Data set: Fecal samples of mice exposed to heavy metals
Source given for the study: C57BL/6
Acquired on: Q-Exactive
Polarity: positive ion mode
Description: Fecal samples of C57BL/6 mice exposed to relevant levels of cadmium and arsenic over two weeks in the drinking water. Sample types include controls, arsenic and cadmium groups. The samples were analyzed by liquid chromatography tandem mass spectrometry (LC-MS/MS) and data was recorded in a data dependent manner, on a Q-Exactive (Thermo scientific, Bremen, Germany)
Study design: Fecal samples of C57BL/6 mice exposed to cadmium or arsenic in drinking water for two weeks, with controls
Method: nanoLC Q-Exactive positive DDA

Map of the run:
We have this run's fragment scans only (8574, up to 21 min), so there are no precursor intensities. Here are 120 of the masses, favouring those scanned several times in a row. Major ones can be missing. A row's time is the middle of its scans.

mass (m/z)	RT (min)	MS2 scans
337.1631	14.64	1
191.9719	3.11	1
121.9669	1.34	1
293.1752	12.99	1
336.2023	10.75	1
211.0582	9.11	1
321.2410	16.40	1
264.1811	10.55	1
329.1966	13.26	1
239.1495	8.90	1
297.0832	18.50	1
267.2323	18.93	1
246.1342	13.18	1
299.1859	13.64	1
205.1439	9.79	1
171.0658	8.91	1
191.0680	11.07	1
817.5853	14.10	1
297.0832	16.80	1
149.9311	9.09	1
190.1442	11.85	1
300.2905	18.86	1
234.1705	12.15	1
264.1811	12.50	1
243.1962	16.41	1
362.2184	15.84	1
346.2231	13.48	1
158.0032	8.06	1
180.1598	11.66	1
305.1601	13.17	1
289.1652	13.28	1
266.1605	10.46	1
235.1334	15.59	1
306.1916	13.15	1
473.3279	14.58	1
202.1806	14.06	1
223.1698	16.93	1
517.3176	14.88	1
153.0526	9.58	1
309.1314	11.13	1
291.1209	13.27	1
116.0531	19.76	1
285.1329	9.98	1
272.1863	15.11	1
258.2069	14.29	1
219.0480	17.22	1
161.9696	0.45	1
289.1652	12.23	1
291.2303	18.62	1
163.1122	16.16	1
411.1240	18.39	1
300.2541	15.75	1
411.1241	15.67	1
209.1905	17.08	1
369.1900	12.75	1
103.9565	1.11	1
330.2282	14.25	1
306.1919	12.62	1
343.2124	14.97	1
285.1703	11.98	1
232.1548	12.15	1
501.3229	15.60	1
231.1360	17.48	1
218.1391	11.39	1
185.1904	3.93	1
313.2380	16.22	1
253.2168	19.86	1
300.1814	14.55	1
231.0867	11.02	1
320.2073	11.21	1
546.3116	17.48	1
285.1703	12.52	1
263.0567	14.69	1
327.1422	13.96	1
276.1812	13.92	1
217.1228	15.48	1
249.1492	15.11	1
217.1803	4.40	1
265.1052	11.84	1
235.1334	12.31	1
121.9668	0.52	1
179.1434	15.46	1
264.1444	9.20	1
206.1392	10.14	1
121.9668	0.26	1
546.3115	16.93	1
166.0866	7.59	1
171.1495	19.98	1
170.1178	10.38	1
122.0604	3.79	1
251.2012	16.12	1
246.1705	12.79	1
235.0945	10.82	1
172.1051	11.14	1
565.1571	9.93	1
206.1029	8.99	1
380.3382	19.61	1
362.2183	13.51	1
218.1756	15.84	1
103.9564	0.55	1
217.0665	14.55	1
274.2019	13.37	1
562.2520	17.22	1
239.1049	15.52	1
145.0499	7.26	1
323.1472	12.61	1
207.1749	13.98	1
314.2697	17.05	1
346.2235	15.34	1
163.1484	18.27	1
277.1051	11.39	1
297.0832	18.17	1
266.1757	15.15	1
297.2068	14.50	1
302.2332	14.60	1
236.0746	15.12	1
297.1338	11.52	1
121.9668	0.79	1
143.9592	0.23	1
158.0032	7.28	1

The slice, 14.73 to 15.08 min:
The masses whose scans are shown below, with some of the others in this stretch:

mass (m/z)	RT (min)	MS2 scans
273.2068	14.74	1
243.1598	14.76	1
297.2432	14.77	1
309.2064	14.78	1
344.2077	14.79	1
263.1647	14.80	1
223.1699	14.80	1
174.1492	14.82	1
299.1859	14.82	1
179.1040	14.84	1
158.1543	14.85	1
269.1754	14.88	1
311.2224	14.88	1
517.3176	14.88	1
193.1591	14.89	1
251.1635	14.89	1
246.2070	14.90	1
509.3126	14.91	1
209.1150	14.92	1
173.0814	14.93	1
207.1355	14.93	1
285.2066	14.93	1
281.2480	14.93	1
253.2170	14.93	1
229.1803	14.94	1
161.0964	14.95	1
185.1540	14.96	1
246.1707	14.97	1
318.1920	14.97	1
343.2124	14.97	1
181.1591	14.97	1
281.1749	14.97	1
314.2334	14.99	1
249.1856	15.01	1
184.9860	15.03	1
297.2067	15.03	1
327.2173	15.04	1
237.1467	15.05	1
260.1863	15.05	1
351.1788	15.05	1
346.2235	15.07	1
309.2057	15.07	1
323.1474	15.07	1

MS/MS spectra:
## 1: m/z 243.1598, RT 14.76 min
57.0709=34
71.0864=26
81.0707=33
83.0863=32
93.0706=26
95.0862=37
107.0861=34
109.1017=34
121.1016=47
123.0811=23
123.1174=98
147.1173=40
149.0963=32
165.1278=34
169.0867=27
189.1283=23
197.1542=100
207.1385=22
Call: Ion C13H23O4+, likely [M+H]+ of C13H22O4; structure open.
Assigned peaks: 57.0709 C4H9+; 71.0864 C5H11+; 81.0707 C6H9+; 83.0863 C6H11+; 93.0706 C7H9+; 95.0862 C7H11+; 107.0861 C8H11+; 109.1017 C8H13+; 121.1016 C9H13+; 123.0811 C8H11O+; 123.1174 C9H15+; 147.1173 C11H15+; 149.0963 C10H13O+; 165.1278 C11H17O+ (C2H6O3 lost); 169.0867 C9H13O3+ (C4H10O lost); 189.1283 C13H17O+ (3 H2O lost); 197.1542 C12H21O2+ (CH2O2 lost); 207.1385 C13H19O2+ (2 H2O lost)

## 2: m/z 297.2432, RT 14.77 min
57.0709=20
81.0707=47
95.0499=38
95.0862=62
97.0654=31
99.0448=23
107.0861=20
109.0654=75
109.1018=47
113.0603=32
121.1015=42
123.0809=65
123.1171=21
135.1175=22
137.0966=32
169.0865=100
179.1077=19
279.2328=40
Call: Composition C18H33O3+; not identified further.
Assigned peaks: 57.0709 C4H9+; 81.0707 C6H9+; 95.0499 C6H7O+; 95.0862 C7H11+; 97.0654 C6H9O+; 99.0448 C5H7O2+; 107.0861 C8H11+; 109.0654 C7H9O+; 109.1018 C8H13+; 113.0603 C6H9O2+; 121.1015 C9H13+; 123.0809 C8H11O+; 123.1171 C9H15+; 135.1175 C10H15+; 137.0966 C9H13O+; 169.0865 C9H13O3+; 279.2328 C18H31O2+ (H2O lost)

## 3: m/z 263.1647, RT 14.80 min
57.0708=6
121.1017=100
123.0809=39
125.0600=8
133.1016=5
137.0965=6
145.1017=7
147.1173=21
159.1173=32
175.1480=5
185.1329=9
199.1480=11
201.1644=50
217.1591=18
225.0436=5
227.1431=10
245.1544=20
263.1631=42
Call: Composition C16H23O3+; not identified further.
Assigned peaks: 57.0708 C4H9+; 121.1017 C9H13+; 123.0809 C8H11O+; 125.0600 C7H9O2+; 133.1016 C10H13+; 137.0965 C9H13O+; 145.1017 C11H13+; 147.1173 C11H15+; 159.1173 C12H15+; 185.1329 C14H17+ (C2H6O3 lost); 201.1644 C15H21+ (CH2O3 lost); 217.1591 C15H21O+ (CH2O2 lost); 245.1544 C16H21O2+ (H2O lost); 263.1631 C16H23O3+ (precursor)

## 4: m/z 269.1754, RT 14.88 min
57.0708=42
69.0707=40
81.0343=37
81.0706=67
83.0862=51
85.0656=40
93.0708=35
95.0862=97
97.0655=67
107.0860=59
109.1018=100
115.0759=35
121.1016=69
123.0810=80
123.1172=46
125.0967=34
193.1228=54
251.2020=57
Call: Composition C15H25O4+; not identified further.
Assigned peaks: 57.0708 C4H9+; 69.0707 C5H9+; 81.0343 C5H5O+; 81.0706 C6H9+; 83.0862 C6H11+; 85.0656 C5H9O+; 93.0708 C7H9+; 95.0862 C7H11+; 97.0655 C6H9O+; 107.0860 C8H11+; 109.1018 C8H13+; 115.0759 C6H11O2+; 121.1016 C9H13+; 123.0810 C8H11O+; 123.1172 C9H15+; 125.0967 C8H13O+; 193.1228 C12H17O2+ (C3H8O2 lost)

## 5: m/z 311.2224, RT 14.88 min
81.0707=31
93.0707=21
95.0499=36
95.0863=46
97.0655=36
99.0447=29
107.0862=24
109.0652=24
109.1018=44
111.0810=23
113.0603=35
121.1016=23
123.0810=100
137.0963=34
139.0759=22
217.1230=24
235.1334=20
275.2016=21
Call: Composition C18H31O4+; not identified further.
Assigned peaks: 81.0707 C6H9+; 93.0707 C7H9+; 95.0499 C6H7O+; 95.0863 C7H11+; 97.0655 C6H9O+; 99.0447 C5H7O2+; 107.0862 C8H11+; 109.0652 C7H9O+; 109.1018 C8H13+; 111.0810 C7H11O+; 113.0603 C6H9O2+; 121.1016 C9H13+; 123.0810 C8H11O+; 137.0963 C9H13O+; 139.0759 C8H11O2+; 275.2016 C18H27O2+ (2 H2O lost)

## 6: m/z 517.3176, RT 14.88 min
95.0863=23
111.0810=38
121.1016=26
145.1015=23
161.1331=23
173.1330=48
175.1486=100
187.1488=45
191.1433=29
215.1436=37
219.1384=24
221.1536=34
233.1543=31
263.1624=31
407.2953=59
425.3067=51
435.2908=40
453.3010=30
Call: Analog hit: ilexgeninA | CC1CCC2(C(=O)O)CCC3(C)C(=CCC4C5(C)CCC(O)C(C)(C(=O)O)C5CCC43C)C2C1(C)O | [M+H]+ | delta +13.9793 | +O -H2. 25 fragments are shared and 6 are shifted. Likely C30H44O7, observed as [M+H]+. The link is tentative.
Assigned peaks: 95.0863 C7H11+; 121.1016 C9H13+; 145.1015 C11H13+; 161.1331 C12H17+; 173.1330 C13H17+; 175.1486 C13H19+; 187.1488 C14H19+; 191.1433 C13H19O+; 215.1436 C15H19O+; 219.1384 C14H19O2+; 233.1543 C15H21O2+; 407.2953 C28H39O2+; 435.2908 C29H39O3+; 453.3010 C29H41O4+ (CH2O2 + H2O lost)

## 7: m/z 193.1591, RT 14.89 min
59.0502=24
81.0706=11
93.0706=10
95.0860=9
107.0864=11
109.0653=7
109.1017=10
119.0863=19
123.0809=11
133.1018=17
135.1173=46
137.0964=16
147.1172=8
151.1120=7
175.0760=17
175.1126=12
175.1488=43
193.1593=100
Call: Composition C13H21O+; not identified further.
Assigned peaks: 59.0502 C3H7O+; 81.0706 C6H9+; 93.0706 C7H9+; 95.0860 C7H11+ (C6H10O lost); 107.0864 C8H11+ (C5H10O lost); 109.0653 C7H9O+ (C6H12 lost); 109.1017 C8H13+ (C5H8O lost); 119.0863 C9H11+ (C4H10O lost); 123.0809 C8H11O+ (C5H10 lost); 133.1018 C10H13+ (C3H8O lost); 135.1173 C10H15+ (C3H6O lost); 137.0964 C9H13O+ (C4H8 lost); 147.1172 C11H15+ (C2H6O lost); 151.1120 C10H15O+ (C3H6 lost); 175.1488 C13H19+ (H2O lost); 193.1593 C13H21O+ (precursor)

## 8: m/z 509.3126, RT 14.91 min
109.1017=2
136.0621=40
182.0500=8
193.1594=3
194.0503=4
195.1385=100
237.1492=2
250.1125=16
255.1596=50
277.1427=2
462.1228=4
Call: Ion formula probably C28H45O8+. Another ion of the same compound would help confirm this.
Assigned peaks: 195.1385 C12H19O2+; 255.1596 C14H23O4+

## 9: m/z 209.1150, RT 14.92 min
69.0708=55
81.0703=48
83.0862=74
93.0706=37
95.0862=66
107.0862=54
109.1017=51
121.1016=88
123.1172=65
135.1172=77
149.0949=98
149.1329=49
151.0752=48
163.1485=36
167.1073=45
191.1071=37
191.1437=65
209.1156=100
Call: Ion formula probably C10H18NaO3+. The call may need more than this one scan.
Assigned peaks: 69.0708 C5H9+; 81.0703 C6H9+; 83.0862 C6H11+; 93.0706 C7H9+; 95.0862 C7H11+; 107.0862 C8H11+; 109.1017 C8H13+; 121.1016 C9H13+; 123.1172 C9H15+ (CH3NaO3 lost); 135.1172 C10H15+; 149.0949 C8H14NaO+ (C2H4O2 lost); 167.1073 C10H15O2+; 209.1156 C10H18NaO3+ (precursor)

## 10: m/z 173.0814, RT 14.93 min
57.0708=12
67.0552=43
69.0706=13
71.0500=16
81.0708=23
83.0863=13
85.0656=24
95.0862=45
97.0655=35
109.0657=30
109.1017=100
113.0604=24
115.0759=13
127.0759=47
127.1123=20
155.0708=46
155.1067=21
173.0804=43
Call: Composition C8H13O4+; not identified further. Possibly formed in the source.
Assigned peaks: 57.0708 C4H9+; 67.0552 C5H7+; 69.0706 C5H9+; 71.0500 C4H7O+; 81.0708 C6H9+ (C2H4O4 lost); 83.0863 C6H11+ (C2H2O4 lost); 85.0656 C5H9O+ (C3H4O3 lost); 95.0862 C7H11+ (CH2O4 lost); 97.0655 C6H9O+ (C2H4O3 lost); 109.0657 C7H9O+ (CH2O2 + H2O lost); 113.0604 C6H9O2+ (C2H4O2 lost); 115.0759 C6H11O2+ (C2H2O2 lost); 127.0759 C7H11O2+ (CH2O2 lost); 155.0708 C8H11O3+ (H2O lost); 173.0804 C8H13O4+ (precursor)

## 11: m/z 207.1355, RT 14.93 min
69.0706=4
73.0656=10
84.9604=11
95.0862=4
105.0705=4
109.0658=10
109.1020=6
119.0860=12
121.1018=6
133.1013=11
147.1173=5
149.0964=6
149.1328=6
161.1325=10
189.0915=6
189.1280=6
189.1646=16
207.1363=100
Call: Ion formula probably C11H20NaO2+. Another ion of the same compound would help confirm this.
Assigned peaks: 69.0706 C5H9+; 73.0656 C4H9O+; 95.0862 C7H11+; 105.0705 C8H9+; 109.0658 C7H9O+; 109.1020 C8H13+ (C3H7NaO2 lost); 119.0860 C9H11+; 121.1018 C9H13+; 133.1013 C10H13+; 147.1173 C11H15+; 149.1328 C11H17+; 207.1363 C11H20NaO2+ (precursor)

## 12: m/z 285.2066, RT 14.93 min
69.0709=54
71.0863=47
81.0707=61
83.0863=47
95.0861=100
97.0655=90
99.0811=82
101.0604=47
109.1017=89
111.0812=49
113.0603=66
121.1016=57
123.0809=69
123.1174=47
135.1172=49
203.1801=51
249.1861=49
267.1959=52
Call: Composition C16H29O4+; not identified further.
Assigned peaks: 69.0709 C5H9+; 71.0863 C5H11+; 81.0707 C6H9+; 83.0863 C6H11+; 95.0861 C7H11+; 97.0655 C6H9O+; 99.0811 C6H11O+; 101.0604 C5H9O2+; 109.1017 C8H13+; 111.0812 C7H11O+; 113.0603 C6H9O2+; 121.1016 C9H13+; 123.0809 C8H11O+; 123.1174 C9H15+; 135.1172 C10H15+; 203.1801 C15H23+; 249.1861 C16H25O2+ (2 H2O lost); 267.1959 C16H27O3+ (H2O lost)

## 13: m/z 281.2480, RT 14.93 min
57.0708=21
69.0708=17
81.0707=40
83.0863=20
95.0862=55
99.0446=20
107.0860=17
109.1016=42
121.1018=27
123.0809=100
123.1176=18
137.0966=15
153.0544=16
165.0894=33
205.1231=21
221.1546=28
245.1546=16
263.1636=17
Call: Ion C18H33O2+, likely [M+H]+ of C18H32O2; structure open.
Assigned peaks: 57.0708 C4H9+; 69.0708 C5H9+; 81.0707 C6H9+; 83.0863 C6H11+; 95.0862 C7H11+; 99.0446 C5H7O2+; 107.0860 C8H11+; 109.1016 C8H13+; 121.1018 C9H13+; 123.0809 C8H11O+; 123.1176 C9H15+; 137.0966 C9H13O+

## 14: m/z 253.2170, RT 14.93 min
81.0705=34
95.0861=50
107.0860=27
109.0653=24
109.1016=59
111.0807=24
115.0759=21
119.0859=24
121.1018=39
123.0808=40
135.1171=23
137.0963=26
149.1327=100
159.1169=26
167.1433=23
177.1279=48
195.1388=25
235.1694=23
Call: Composition C16H29O2+; not identified further.
Assigned peaks: 81.0705 C6H9+; 95.0861 C7H11+; 107.0860 C8H11+; 109.0653 C7H9O+; 109.1016 C8H13+; 111.0807 C7H11O+; 115.0759 C6H11O2+; 119.0859 C9H11+; 121.1018 C9H13+; 123.0808 C8H11O+; 135.1171 C10H15+; 137.0963 C9H13O+; 149.1327 C11H17+; 167.1433 C11H19O+ (C5H10O lost); 195.1388 C12H19O2+ (C4H10 lost)

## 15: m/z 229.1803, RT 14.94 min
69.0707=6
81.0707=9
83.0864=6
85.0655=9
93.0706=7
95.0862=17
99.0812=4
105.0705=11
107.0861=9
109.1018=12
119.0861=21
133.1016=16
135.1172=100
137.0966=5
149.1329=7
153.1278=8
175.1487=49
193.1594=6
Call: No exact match. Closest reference: 12-Hydroxy lauric acid, O=C(O)CCCCCCCCCCCO ([M+H]+ 217.1798), shifted by +12.0000 (+C). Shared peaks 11, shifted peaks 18. So [M+H]+ of C13H24O3. The formula is firmer than the structure.
Assigned peaks: 69.0707 C5H9+; 81.0707 C6H9+; 83.0864 C6H11+; 85.0655 C5H9O+; 93.0706 C7H9+; 95.0862 C7H11+; 99.0812 C6H11O+; 105.0705 C8H9+; 107.0861 C8H11+; 109.1018 C8H13+; 119.0861 C9H11+; 133.1016 C10H13+; 135.1172 C10H15+; 175.1487 C13H19+ (3 H2O lost); 193.1594 C13H21O+ (2 H2O lost)

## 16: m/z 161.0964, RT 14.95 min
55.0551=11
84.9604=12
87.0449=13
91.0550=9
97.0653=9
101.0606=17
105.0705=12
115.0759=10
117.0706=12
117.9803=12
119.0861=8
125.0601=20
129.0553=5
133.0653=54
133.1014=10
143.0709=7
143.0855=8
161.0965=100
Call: Ion formula probably C11H13O+.
Assigned peaks: 55.0551 C4H7+; 91.0550 C7H7+ (C4H6O lost); 97.0653 C6H9O+ (C5H4 lost); 105.0705 C8H9+ (C3H4O lost); 117.0706 C9H9+ (C2H4O lost); 119.0861 C9H11+ (C2H2O lost); 133.0653 C9H9O+ (C2H4 lost); 133.1014 C10H13+ (CO lost); 143.0855 C11H11+ (H2O lost); 161.0965 C11H13O+ (precursor)

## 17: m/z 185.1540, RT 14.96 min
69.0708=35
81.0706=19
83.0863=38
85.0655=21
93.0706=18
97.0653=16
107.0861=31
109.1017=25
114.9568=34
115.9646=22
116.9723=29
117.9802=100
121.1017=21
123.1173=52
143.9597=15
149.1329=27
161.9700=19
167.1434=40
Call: Ion C11H21O2+, likely [M+H]+ of C11H20O2; structure open.
Assigned peaks: 69.0708 C5H9+; 81.0706 C6H9+; 83.0863 C6H11+; 85.0655 C5H9O+; 93.0706 C7H9+; 97.0653 C6H9O+ (C5H12O lost); 107.0861 C8H11+; 109.1017 C8H13+ (C3H8O2 lost); 121.1017 C9H13+; 123.1173 C9H15+ (C2H6O2 lost); 149.1329 C11H17+ (2 H2O lost); 167.1434 C11H19O+ (H2O lost)

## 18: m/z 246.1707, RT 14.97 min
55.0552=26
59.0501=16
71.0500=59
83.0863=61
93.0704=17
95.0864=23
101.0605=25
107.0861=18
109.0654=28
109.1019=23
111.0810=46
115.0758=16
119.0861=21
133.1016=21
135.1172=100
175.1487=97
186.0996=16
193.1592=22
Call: Ion C12H24NO4+, likely [M+NH4]+ of C12H20O4; structure open.
Assigned peaks: 55.0552 C4H7+; 59.0501 C3H7O+; 71.0500 C4H7O+; 83.0863 C6H11+; 93.0704 C7H9+; 95.0864 C7H11+; 101.0605 C5H9O2+; 107.0861 C8H11+; 109.0654 C7H9O+; 109.1019 C8H13+; 111.0810 C7H11O+; 115.0758 C6H11O2+; 119.0861 C9H11+; 133.1016 C10H13+; 135.1172 C10H15+

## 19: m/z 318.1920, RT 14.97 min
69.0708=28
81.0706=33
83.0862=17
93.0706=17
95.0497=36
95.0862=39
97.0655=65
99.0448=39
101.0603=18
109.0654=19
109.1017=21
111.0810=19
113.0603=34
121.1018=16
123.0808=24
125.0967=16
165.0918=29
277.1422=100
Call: Ion C15H28NO6+, likely [M+NH4]+ of C15H24O6; structure open.
Assigned peaks: 69.0708 C5H9+; 81.0706 C6H9+; 83.0862 C6H11+; 93.0706 C7H9+; 95.0497 C6H7O+; 95.0862 C7H11+; 97.0655 C6H9O+; 99.0448 C5H7O2+; 101.0603 C5H9O2+; 109.0654 C7H9O+; 109.1017 C8H13+; 111.0810 C7H11O+; 113.0603 C6H9O2+; 121.1018 C9H13+; 123.0808 C8H11O+; 125.0967 C8H13O+; 165.0918 C10H13O2+

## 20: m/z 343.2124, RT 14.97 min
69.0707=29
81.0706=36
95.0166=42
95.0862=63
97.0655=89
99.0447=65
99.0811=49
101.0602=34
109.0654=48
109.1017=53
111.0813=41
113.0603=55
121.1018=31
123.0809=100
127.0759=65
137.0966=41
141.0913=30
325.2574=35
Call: Ion formula probably C18H31O6+.
Assigned peaks: 69.0707 C5H9+; 81.0706 C6H9+; 95.0862 C7H11+; 97.0655 C6H9O+; 99.0447 C5H7O2+; 99.0811 C6H11O+; 101.0602 C5H9O2+; 109.0654 C7H9O+; 109.1017 C8H13+; 111.0813 C7H11O+; 113.0603 C6H9O2+; 121.1018 C9H13+; 123.0809 C8H11O+; 127.0759 C7H11O2+; 137.0966 C9H13O+; 141.0913 C8H13O2+

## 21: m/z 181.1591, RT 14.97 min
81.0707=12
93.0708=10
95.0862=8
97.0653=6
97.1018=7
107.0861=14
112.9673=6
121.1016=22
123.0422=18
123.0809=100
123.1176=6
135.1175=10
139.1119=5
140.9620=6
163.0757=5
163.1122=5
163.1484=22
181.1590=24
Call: Composition C12H21O+; not identified further.
Assigned peaks: 81.0707 C6H9+; 93.0708 C7H9+ (C5H12O lost); 95.0862 C7H11+ (C5H10O lost); 97.0653 C6H9O+ (C6H12 lost); 97.1018 C7H13+ (C5H8O lost); 107.0861 C8H11+ (C4H10O lost); 121.1016 C9H13+ (C3H8O lost); 123.0809 C8H11O+ (C4H10 lost); 123.1176 C9H15+ (C3H6O lost); 135.1175 C10H15+ (C2H6O lost); 139.1119 C9H15O+ (C3H6 lost); 163.1484 C12H19+ (H2O lost); 181.1590 C12H21O+ (precursor)

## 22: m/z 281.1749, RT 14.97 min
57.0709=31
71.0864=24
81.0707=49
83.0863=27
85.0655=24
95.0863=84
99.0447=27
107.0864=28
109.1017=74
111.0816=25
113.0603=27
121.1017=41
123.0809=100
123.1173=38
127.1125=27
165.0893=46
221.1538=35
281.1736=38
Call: Ion formula probably C16H25O4+.
Assigned peaks: 57.0709 C4H9+; 71.0864 C5H11+; 81.0707 C6H9+; 83.0863 C6H11+; 85.0655 C5H9O+; 95.0863 C7H11+; 99.0447 C5H7O2+; 107.0864 C8H11+; 109.1017 C8H13+; 111.0816 C7H11O+; 113.0603 C6H9O2+; 121.1017 C9H13+; 123.0809 C8H11O+; 123.1173 C9H15+; 127.1125 C8H15O+; 281.1736 C16H25O4+ (precursor)

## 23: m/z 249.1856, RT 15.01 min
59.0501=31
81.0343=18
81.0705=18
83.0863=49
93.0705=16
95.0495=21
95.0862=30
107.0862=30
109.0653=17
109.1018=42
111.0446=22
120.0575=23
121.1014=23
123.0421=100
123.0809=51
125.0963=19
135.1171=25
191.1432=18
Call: Ion C16H25O2+, likely [M+H]+ of C16H24O2; structure open.
Assigned peaks: 59.0501 C3H7O+; 81.0343 C5H5O+; 81.0705 C6H9+; 83.0863 C6H11+; 93.0705 C7H9+; 95.0495 C6H7O+; 95.0862 C7H11+; 107.0862 C8H11+; 109.0653 C7H9O+; 109.1018 C8H13+; 111.0446 C6H7O2+; 120.0575 C8H8O+•; 121.1014 C9H13+; 123.0809 C8H11O+; 125.0963 C8H13O+; 135.1171 C10H15+; 191.1432 C13H19O+ (C3H6O lost)

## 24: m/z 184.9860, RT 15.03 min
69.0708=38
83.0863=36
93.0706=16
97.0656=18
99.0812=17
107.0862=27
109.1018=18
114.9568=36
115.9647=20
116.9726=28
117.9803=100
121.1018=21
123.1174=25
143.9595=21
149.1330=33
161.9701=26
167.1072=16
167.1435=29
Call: Unassigned.

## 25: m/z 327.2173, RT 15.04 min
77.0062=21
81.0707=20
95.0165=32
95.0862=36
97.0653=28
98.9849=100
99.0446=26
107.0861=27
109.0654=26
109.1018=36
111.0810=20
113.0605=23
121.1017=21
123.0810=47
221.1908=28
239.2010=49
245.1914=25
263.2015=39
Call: Ion C18H31O5+, likely [M+H]+ of C18H30O5; structure open. This scan alone may not settle the call.
Assigned peaks: 81.0707 C6H9+; 95.0862 C7H11+; 97.0653 C6H9O+; 99.0446 C5H7O2+; 107.0861 C8H11+; 109.0654 C7H9O+; 109.1018 C8H13+; 111.0810 C7H11O+; 113.0605 C6H9O2+; 121.1017 C9H13+; 123.0810 C8H11O+; 221.1908 C15H25O+; 239.2010 C15H27O2+ (C3H4O3 lost); 245.1914 C17H25O+; 263.2015 C17H27O2+ (CH2O2 + H2O lost)

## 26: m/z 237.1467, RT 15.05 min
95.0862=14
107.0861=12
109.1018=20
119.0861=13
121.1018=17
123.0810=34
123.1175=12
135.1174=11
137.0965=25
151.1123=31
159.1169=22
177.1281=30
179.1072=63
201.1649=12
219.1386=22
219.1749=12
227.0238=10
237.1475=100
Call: Ion formula probably C12H22NaO3+. This scan alone may not settle the call.
Assigned peaks: 95.0862 C7H11+; 107.0861 C8H11+; 109.1018 C8H13+; 119.0861 C9H11+; 121.1018 C9H13+; 123.0810 C8H11O+; 123.1175 C9H15+; 135.1174 C10H15+; 137.0965 C9H13O+; 151.1123 C10H15O+; 159.1169 C12H15+; 177.1281 C12H17O+; 237.1475 C12H22NaO3+ (precursor)

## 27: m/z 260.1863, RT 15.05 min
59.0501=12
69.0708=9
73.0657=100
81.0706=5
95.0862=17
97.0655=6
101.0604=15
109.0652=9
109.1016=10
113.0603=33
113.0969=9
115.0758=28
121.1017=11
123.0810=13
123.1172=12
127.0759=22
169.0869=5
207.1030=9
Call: Composition C13H26NO4+; not identified further.
Assigned peaks: 59.0501 C3H7O+; 69.0708 C5H9+; 73.0657 C4H9O+; 81.0706 C6H9+; 95.0862 C7H11+; 97.0655 C6H9O+; 101.0604 C5H9O2+; 109.0652 C7H9O+; 109.1016 C8H13+; 113.0603 C6H9O2+; 113.0969 C7H13O+; 115.0758 C6H11O2+; 121.1017 C9H13+; 123.0810 C8H11O+; 123.1172 C9H15+; 127.0759 C7H11O2+

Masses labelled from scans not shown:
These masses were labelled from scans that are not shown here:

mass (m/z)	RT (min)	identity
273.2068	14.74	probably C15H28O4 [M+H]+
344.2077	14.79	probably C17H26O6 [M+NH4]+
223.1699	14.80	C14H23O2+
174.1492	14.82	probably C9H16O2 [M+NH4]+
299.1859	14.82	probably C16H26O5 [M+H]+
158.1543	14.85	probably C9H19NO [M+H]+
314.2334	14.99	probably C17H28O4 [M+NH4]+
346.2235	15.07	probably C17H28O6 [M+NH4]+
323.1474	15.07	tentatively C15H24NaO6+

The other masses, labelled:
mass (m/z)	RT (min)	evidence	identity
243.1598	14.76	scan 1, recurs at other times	probably C13H22O4 [M+H]+ (perhaps background, or a peak's tail)
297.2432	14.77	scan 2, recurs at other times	C18H33O3+ (perhaps background, or a peak's tail)
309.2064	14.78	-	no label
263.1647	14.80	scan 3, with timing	probably [M+H-2H2O]+ of the molecule that gives 299.1859 (C16H26O5)
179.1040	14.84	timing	probably [M+Na]+ of the molecule that gives 174.1492 (C9H16O2)
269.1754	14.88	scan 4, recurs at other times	C15H25O4+ (perhaps background, or a peak's tail)
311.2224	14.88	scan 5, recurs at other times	C18H31O4+ (perhaps background, or a peak's tail)
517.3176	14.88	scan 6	probably C30H44O7 [M+H]+
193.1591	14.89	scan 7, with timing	probably [M+H-2H2O]+ of the molecule that gives 229.1803 (C13H24O3)
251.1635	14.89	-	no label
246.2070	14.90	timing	probably [M+NH4]+ of the molecule that gives 229.1803 (C13H24O3)
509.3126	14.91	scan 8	tentatively C28H45O8+
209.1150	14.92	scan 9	tentatively C10H18NaO3+
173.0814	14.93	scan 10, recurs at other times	C8H13O4+ (perhaps background, or a peak's tail)
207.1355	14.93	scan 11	tentatively C11H20NaO2+
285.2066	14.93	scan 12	C16H29O4+
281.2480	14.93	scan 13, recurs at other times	probably C18H32O2 [M+H]+ (perhaps background, or a peak's tail)
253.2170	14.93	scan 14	C16H29O2+
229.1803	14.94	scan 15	probably C13H24O3 [M+H]+
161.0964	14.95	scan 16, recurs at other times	tentatively C11H13O+ (perhaps background, or a peak's tail)
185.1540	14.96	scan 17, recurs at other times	probably C11H20O2 [M+H]+ (perhaps background, or a peak's tail)
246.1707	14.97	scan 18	probably C12H20O4 [M+NH4]+
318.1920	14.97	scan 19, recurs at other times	probably C15H24O6 [M+NH4]+ (perhaps background, or a peak's tail)
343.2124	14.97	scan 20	tentatively C18H31O6+
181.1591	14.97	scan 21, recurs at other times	C12H21O+ (perhaps background, or a peak's tail)
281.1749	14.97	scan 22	tentatively C16H25O4+
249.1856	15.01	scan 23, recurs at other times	probably C16H24O2 [M+H]+ (perhaps background, or a peak's tail)
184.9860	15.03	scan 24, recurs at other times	no label (perhaps background, or a peak's tail)
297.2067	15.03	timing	probably [M+H]+ of the molecule that gives 314.2334 (C17H28O4)
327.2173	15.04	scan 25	probably C18H30O5 [M+H]+
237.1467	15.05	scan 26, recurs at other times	tentatively C12H22NaO3+ (perhaps background, or a peak's tail)
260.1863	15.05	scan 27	C13H26NO4+
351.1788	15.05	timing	probably [M+Na]+ of the molecule that gives 346.2235 (C17H28O6)
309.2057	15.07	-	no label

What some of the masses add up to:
- At 14.82 min, 2 masses probably come from one molecule, C9H16O2: 174.1492 [M+NH4]+ and 179.1040 [M+Na]+.
- At 14.82 min, 2 masses probably come from one molecule, C16H26O5: 299.1859 [M+H]+ and 263.1647 [M+H-2H2O]+.
- At 14.94 min, 3 masses probably come from one molecule, C13H24O3: 229.1803 [M+H]+, 246.2070 [M+NH4]+ and 193.1591 [M+H-2H2O]+.
- At 14.99 min, 2 masses probably come from one molecule, C17H28O4: 314.2334 [M+NH4]+ and 297.2067 [M+H]+.
- At 15.07 min, 2 masses probably come from one molecule, C17H28O6: 346.2235 [M+NH4]+ and 351.1788 [M+Na]+.